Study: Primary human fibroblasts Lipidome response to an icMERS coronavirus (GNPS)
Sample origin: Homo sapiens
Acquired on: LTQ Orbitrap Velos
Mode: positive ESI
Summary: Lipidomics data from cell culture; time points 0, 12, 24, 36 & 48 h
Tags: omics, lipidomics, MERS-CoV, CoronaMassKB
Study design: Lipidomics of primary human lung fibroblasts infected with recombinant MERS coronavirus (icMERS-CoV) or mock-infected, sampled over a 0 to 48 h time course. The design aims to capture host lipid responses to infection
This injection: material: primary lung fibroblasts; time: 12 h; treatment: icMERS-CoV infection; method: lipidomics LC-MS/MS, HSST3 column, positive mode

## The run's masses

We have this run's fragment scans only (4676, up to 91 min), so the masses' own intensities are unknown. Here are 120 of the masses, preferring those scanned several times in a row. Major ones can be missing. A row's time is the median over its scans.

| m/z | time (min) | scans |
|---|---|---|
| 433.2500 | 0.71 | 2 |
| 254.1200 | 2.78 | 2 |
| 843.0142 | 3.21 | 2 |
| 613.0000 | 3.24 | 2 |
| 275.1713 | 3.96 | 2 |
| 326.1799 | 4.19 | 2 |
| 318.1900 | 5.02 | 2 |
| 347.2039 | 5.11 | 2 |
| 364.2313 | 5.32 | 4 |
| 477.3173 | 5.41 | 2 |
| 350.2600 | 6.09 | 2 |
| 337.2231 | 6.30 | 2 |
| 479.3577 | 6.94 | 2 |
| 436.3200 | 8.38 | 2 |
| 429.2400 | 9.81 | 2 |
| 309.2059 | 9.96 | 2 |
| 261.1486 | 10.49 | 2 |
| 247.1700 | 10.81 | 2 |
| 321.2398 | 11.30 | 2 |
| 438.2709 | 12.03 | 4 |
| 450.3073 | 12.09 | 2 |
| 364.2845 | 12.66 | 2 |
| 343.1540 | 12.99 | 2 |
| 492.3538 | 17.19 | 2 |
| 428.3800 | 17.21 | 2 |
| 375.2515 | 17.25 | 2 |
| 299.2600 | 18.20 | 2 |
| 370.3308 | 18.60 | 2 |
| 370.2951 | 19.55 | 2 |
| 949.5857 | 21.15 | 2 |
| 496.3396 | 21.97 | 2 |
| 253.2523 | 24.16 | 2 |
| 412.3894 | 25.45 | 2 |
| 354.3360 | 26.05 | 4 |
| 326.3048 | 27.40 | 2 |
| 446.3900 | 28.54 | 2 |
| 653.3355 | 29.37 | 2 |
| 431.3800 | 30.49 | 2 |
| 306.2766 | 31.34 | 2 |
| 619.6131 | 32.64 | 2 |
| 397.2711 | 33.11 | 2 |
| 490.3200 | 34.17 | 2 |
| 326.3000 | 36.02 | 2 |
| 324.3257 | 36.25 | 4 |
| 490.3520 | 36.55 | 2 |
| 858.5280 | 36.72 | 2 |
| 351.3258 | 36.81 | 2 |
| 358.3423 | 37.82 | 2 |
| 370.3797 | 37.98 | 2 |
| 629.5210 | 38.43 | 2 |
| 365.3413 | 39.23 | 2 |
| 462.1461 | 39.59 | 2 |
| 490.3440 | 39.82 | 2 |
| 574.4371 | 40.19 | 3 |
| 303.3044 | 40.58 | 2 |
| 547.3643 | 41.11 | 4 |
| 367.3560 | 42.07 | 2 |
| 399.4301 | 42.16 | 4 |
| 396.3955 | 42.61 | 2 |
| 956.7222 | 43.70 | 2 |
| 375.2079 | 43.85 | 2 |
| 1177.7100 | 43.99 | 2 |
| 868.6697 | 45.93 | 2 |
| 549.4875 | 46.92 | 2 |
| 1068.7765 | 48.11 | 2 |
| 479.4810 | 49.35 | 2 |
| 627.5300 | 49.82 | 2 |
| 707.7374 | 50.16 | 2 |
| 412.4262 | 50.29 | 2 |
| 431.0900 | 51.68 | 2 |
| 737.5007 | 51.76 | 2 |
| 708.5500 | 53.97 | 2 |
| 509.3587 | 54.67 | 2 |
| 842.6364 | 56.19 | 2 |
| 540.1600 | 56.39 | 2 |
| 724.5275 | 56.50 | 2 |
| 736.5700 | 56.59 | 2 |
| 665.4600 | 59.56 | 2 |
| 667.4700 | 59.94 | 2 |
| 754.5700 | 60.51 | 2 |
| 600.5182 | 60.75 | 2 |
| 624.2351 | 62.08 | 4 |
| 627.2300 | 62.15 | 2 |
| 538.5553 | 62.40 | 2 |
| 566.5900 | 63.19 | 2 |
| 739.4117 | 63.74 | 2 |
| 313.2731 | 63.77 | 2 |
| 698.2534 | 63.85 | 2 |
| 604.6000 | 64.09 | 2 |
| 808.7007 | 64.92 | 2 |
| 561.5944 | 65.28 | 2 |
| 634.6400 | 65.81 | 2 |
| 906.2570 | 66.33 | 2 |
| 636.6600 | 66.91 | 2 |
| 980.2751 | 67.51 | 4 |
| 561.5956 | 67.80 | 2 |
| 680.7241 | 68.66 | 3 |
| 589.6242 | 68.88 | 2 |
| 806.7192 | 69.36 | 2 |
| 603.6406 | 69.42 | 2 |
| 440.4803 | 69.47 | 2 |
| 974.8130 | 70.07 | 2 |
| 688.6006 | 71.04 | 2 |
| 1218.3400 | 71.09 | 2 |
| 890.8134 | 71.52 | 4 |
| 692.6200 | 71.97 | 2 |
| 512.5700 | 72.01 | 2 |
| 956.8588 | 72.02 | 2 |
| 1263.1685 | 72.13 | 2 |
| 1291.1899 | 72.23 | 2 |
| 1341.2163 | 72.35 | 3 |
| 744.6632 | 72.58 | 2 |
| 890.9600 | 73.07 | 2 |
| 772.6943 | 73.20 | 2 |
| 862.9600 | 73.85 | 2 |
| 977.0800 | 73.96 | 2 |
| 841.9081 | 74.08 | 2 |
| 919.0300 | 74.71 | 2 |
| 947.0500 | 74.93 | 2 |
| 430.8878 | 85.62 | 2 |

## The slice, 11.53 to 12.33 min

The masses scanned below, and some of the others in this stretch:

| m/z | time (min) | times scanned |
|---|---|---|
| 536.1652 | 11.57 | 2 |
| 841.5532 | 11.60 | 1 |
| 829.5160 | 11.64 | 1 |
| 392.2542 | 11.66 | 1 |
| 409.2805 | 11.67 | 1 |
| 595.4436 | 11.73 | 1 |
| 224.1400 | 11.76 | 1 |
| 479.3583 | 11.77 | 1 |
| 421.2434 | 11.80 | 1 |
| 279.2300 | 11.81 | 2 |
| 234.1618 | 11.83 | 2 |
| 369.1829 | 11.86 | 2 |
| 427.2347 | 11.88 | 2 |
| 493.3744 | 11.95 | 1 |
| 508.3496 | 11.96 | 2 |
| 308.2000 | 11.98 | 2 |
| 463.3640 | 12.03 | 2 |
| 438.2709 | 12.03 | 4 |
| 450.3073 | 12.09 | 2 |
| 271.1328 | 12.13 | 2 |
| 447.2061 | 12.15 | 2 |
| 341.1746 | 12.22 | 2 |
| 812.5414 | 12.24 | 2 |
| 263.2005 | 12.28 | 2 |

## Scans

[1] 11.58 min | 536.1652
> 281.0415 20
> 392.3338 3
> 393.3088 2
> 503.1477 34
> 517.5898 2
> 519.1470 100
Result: Reads as siloxane background ion. A better scan would help confirm this.

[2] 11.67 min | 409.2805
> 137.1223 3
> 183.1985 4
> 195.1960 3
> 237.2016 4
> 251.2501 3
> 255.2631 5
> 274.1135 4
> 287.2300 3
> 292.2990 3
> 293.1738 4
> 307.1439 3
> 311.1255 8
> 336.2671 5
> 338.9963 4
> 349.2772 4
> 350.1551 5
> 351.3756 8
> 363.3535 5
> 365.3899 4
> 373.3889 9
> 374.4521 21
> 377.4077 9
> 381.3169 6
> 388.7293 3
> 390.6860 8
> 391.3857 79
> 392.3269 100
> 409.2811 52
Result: Ion formula probably C21H37N4O4+. Another ion of the same compound would help confirm this. Much of the strong signal is not assigned to this ion.

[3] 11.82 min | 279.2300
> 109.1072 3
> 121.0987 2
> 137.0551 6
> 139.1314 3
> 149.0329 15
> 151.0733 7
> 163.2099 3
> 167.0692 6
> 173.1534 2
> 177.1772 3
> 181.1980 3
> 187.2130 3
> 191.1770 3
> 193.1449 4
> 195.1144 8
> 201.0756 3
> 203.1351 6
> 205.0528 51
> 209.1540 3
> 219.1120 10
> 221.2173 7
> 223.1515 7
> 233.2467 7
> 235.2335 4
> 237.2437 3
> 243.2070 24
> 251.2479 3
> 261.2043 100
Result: Composition C18H31O2+; not identified further. A better scan would help confirm this. Much of the strong signal is not assigned to this ion.

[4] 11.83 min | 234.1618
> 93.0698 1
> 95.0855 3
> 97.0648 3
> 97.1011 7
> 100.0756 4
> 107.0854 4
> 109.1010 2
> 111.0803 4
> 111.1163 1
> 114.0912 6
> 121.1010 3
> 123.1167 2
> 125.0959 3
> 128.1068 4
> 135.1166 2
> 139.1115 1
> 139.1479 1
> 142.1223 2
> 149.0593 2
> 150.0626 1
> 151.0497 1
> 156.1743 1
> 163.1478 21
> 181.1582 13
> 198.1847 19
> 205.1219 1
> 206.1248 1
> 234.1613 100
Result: Ion formula probably C12H25ClNO+.
Annotated peaks: m/z 234.1613 C12H25ClNO+ (precursor); m/z 198.1847 C12H24NO+; m/z 142.1223 C8H16NO+; m/z 139.1479 C10H19+; m/z 128.1068 C7H14NO+; m/z 125.0959 C8H13O+; m/z 123.1167 C9H15+; m/z 121.1010 C9H13+; m/z 114.0912 C6H12NO+; m/z 111.0803 C7H11O+; m/z 109.1010 C8H13+; m/z 107.0854 C8H11+; m/z 100.0756 C5H10NO+; m/z 97.1011 C7H13+; m/z 97.0648 C6H9O+; m/z 95.0855 C7H11+; m/z 93.0698 C7H9+

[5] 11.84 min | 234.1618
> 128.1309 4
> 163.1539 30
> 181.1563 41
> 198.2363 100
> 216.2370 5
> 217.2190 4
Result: Ion formula probably C12H25ClNO+. A better scan would help confirm this. Much of the strong signal is not assigned to this ion.

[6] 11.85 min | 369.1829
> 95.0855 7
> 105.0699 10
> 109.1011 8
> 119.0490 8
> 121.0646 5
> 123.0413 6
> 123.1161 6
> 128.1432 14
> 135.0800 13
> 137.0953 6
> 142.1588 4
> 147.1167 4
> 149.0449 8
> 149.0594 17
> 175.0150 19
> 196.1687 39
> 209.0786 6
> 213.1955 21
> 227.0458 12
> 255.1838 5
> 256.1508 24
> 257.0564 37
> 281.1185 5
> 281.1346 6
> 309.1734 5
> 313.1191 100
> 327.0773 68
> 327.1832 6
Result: Ion formula probably C21H25N2O4+. A better scan would help confirm this.
Annotated peaks: m/z 313.1191 C17H17N2O4+; m/z 281.1185 C18H17O3+; m/z 257.0564 C13H9N2O4+; m/z 255.1838 C17H23N2+; m/z 227.0458 C12H7N2O3+; m/z 149.0594 C9H9O2+; m/z 147.1167 C11H15+; m/z 137.0953 C9H13O+; m/z 135.0800 C9H11O+; m/z 128.1432 C8H18N+; m/z 123.1161 C9H15+; m/z 121.0646 C8H9O+; m/z 119.0490 C8H7O+; m/z 109.1011 C8H13+; m/z 105.0699 C8H9+; m/z 95.0855 C7H11+

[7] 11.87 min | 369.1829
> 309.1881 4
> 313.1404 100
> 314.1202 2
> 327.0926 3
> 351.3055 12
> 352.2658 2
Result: Ion formula probably C21H25N2O4+. A better scan would help confirm this.
Annotated peaks: m/z 313.1404 C19H21O4+

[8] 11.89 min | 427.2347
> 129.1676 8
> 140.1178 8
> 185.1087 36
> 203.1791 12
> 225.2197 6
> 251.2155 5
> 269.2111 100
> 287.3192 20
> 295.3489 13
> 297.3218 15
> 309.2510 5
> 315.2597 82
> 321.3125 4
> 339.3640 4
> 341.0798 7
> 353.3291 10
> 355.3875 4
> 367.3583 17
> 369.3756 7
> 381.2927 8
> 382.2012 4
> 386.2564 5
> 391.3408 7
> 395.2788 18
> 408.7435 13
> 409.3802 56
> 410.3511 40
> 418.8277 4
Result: Ion formula probably C24H27N8+. Much of the strong signal is not assigned to this ion.

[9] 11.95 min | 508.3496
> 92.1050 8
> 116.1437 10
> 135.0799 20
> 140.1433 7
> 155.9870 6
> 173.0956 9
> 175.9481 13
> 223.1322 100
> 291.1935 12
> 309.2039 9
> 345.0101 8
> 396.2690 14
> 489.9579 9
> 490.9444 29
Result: Fragments with one fitting formula: 140.1433 C9H18N+, 116.1437 C7H18N+. No formula scored well. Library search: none.

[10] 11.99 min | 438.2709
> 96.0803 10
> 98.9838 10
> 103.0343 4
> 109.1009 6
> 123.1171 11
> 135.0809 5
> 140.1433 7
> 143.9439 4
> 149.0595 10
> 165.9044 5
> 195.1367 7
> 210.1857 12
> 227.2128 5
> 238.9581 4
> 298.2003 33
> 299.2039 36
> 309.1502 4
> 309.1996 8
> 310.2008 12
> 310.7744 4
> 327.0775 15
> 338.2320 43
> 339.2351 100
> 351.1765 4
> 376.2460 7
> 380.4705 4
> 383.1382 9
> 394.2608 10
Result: Fragments with one fitting formula: 140.1433 C9H18N+, 123.1171 C9H15+, 109.1009 C8H13+, 96.0803 C6H10N+. No formula scored well. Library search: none.

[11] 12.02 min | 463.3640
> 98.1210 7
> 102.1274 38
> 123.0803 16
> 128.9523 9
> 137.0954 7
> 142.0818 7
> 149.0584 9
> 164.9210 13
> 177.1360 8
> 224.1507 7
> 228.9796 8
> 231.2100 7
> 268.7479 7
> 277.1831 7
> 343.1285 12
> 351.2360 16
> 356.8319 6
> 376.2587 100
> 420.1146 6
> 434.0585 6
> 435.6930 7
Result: Fragments with one fitting formula: 102.1274 C6H16N+. Tentative formulas, best first: C26H47N4O3+, score 0.11. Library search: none.

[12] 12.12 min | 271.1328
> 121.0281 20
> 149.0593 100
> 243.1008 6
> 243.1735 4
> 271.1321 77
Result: Tentatively bis(4-ethoxyphenyl)methanone, CCOc1ccc(C(=O)c2ccc(OCC)cc2)cc1 or a related isomer (C17H18O3, [M+H]+). Likely class: Benzene and substituted derivatives.
Structure candidates for C17H18O3 [M+H]+, most likely first: bis(4-ethoxyphenyl)methanone, CCOc1ccc(C(=O)c2ccc(OCC)cc2)cc1, p=44%; bis(3-ethyl-4-hydroxyphenyl)methanone, CCc1cc(C(=O)c2ccc(O)c(CC)c2)ccc1O, p=3%; other, p=53%
Annotated peaks: m/z 271.1321 C17H19O3+ (precursor); m/z 243.1008 C15H15O3+; m/z 149.0593 C9H9O2+; m/z 121.0281 C7H5O2+

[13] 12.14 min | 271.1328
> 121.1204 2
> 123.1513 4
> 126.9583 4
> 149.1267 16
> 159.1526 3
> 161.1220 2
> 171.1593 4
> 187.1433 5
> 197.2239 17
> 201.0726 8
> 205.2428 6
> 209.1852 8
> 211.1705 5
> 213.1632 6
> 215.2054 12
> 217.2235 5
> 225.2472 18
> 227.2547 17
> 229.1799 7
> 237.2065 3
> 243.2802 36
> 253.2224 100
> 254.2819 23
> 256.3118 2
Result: Composition C17H19O3+; not identified further. A better scan would help confirm this.

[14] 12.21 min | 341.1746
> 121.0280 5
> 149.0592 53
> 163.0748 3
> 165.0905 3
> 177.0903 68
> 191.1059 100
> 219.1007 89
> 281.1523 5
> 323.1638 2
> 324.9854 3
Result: Composition C21H25O4+; not identified further. Likely class: Organooxygen compounds.
Annotated peaks: m/z 281.1523 C19H21O2+; m/z 219.1007 C13H15O3+; m/z 191.1059 C12H15O2+; m/z 177.0903 C11H13O2+; m/z 149.0592 C9H9O2+; m/z 121.0280 C7H5O2+

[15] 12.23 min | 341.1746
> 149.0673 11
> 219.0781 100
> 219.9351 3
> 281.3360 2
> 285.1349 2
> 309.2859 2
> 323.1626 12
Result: Composition C21H25O4+; not identified further. A better scan would help confirm this. Much of the strong signal is not assigned to this ion.

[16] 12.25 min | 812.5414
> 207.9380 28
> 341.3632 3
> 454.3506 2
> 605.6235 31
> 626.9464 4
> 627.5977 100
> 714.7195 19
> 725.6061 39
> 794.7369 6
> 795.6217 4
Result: Ion formula probably C44H79NO10P+. Much of the strong signal is not assigned to this ion.

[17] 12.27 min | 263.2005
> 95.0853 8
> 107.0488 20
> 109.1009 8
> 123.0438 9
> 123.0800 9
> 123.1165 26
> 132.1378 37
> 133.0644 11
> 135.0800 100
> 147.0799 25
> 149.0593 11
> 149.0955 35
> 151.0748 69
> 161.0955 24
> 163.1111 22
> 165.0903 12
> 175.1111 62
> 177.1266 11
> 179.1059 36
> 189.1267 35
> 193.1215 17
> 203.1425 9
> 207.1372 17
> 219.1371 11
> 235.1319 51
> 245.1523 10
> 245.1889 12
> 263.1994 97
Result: Ion formula probably C17H27O2+.
Annotated peaks: m/z 263.1994 C17H27O2+ (precursor); m/z 245.1889 C17H25O+; m/z 219.1371 C14H19O2+; m/z 207.1372 C13H19O2+; m/z 203.1425 C14H19O+; m/z 193.1215 C12H17O2+; m/z 189.1267 C13H17O+; m/z 179.1059 C11H15O2+; m/z 177.1266 C12H17O+; m/z 175.1111 C12H15O+; m/z 165.0903 C10H13O2+; m/z 163.1111 C11H15O+; m/z 161.0955 C11H13O+; m/z 151.0748 C9H11O2+; m/z 149.0955 C10H13O+; m/z 149.0593 C9H9O2+; m/z 147.0799 C10H11O+; m/z 135.0800 C9H11O+; m/z 133.0644 C9H9O+; m/z 123.1165 C9H15+; m/z 123.0800 C8H11O+; m/z 123.0438 C7H7O2+; m/z 109.1009 C8H13+; m/z 107.0488 C7H7O+; m/z 95.0853 C7H11+

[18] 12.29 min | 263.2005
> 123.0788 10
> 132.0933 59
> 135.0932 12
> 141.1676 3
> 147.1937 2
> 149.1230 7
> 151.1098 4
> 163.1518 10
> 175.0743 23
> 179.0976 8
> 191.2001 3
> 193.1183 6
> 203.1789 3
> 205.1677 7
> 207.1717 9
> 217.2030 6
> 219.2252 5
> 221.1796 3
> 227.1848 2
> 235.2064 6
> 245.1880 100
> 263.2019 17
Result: Composition C17H27O2+; not identified further.
Annotated peaks: m/z 263.2019 C17H27O2+ (precursor); m/z 245.1880 C17H25O+; m/z 235.2064 C16H27O+; m/z 132.0933 C10H12+•

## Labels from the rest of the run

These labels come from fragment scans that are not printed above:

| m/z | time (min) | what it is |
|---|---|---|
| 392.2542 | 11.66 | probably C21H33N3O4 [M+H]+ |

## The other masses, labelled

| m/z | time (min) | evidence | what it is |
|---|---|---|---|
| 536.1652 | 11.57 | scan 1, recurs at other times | probably a siloxane background ion (perhaps background, or a peak's tail) |
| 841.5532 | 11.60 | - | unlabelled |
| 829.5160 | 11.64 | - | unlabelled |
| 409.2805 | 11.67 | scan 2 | tentatively C21H37N4O4+ (the spectrum may be mixed) |
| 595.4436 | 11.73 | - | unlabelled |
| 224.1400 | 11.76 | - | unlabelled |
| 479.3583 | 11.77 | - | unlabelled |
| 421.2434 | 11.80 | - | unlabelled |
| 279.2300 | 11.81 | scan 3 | probably C18H31O2+ (the spectrum may be mixed) |
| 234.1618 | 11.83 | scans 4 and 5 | tentatively C12H25ClNO+ |
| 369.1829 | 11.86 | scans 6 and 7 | tentatively C21H25N2O4+ |
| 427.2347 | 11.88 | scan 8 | tentatively C24H27N8+ (the spectrum may be mixed) |
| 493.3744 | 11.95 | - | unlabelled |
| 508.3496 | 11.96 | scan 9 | unlabelled |
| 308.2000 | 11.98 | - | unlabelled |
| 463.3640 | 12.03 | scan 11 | unlabelled |
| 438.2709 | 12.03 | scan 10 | unlabelled |
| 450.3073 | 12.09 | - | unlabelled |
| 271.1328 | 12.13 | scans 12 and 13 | tentatively bis(4-ethoxyphenyl)methanone or an isomer, C17H18O3 [M+H]+ |
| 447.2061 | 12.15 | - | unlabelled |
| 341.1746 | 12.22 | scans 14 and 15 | C21H25O4+ |
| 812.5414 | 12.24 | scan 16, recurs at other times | tentatively C44H79NO10P+ (the spectrum may be mixed) (perhaps background, or a peak's tail) |
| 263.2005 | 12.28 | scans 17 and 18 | tentatively C17H27O2+ |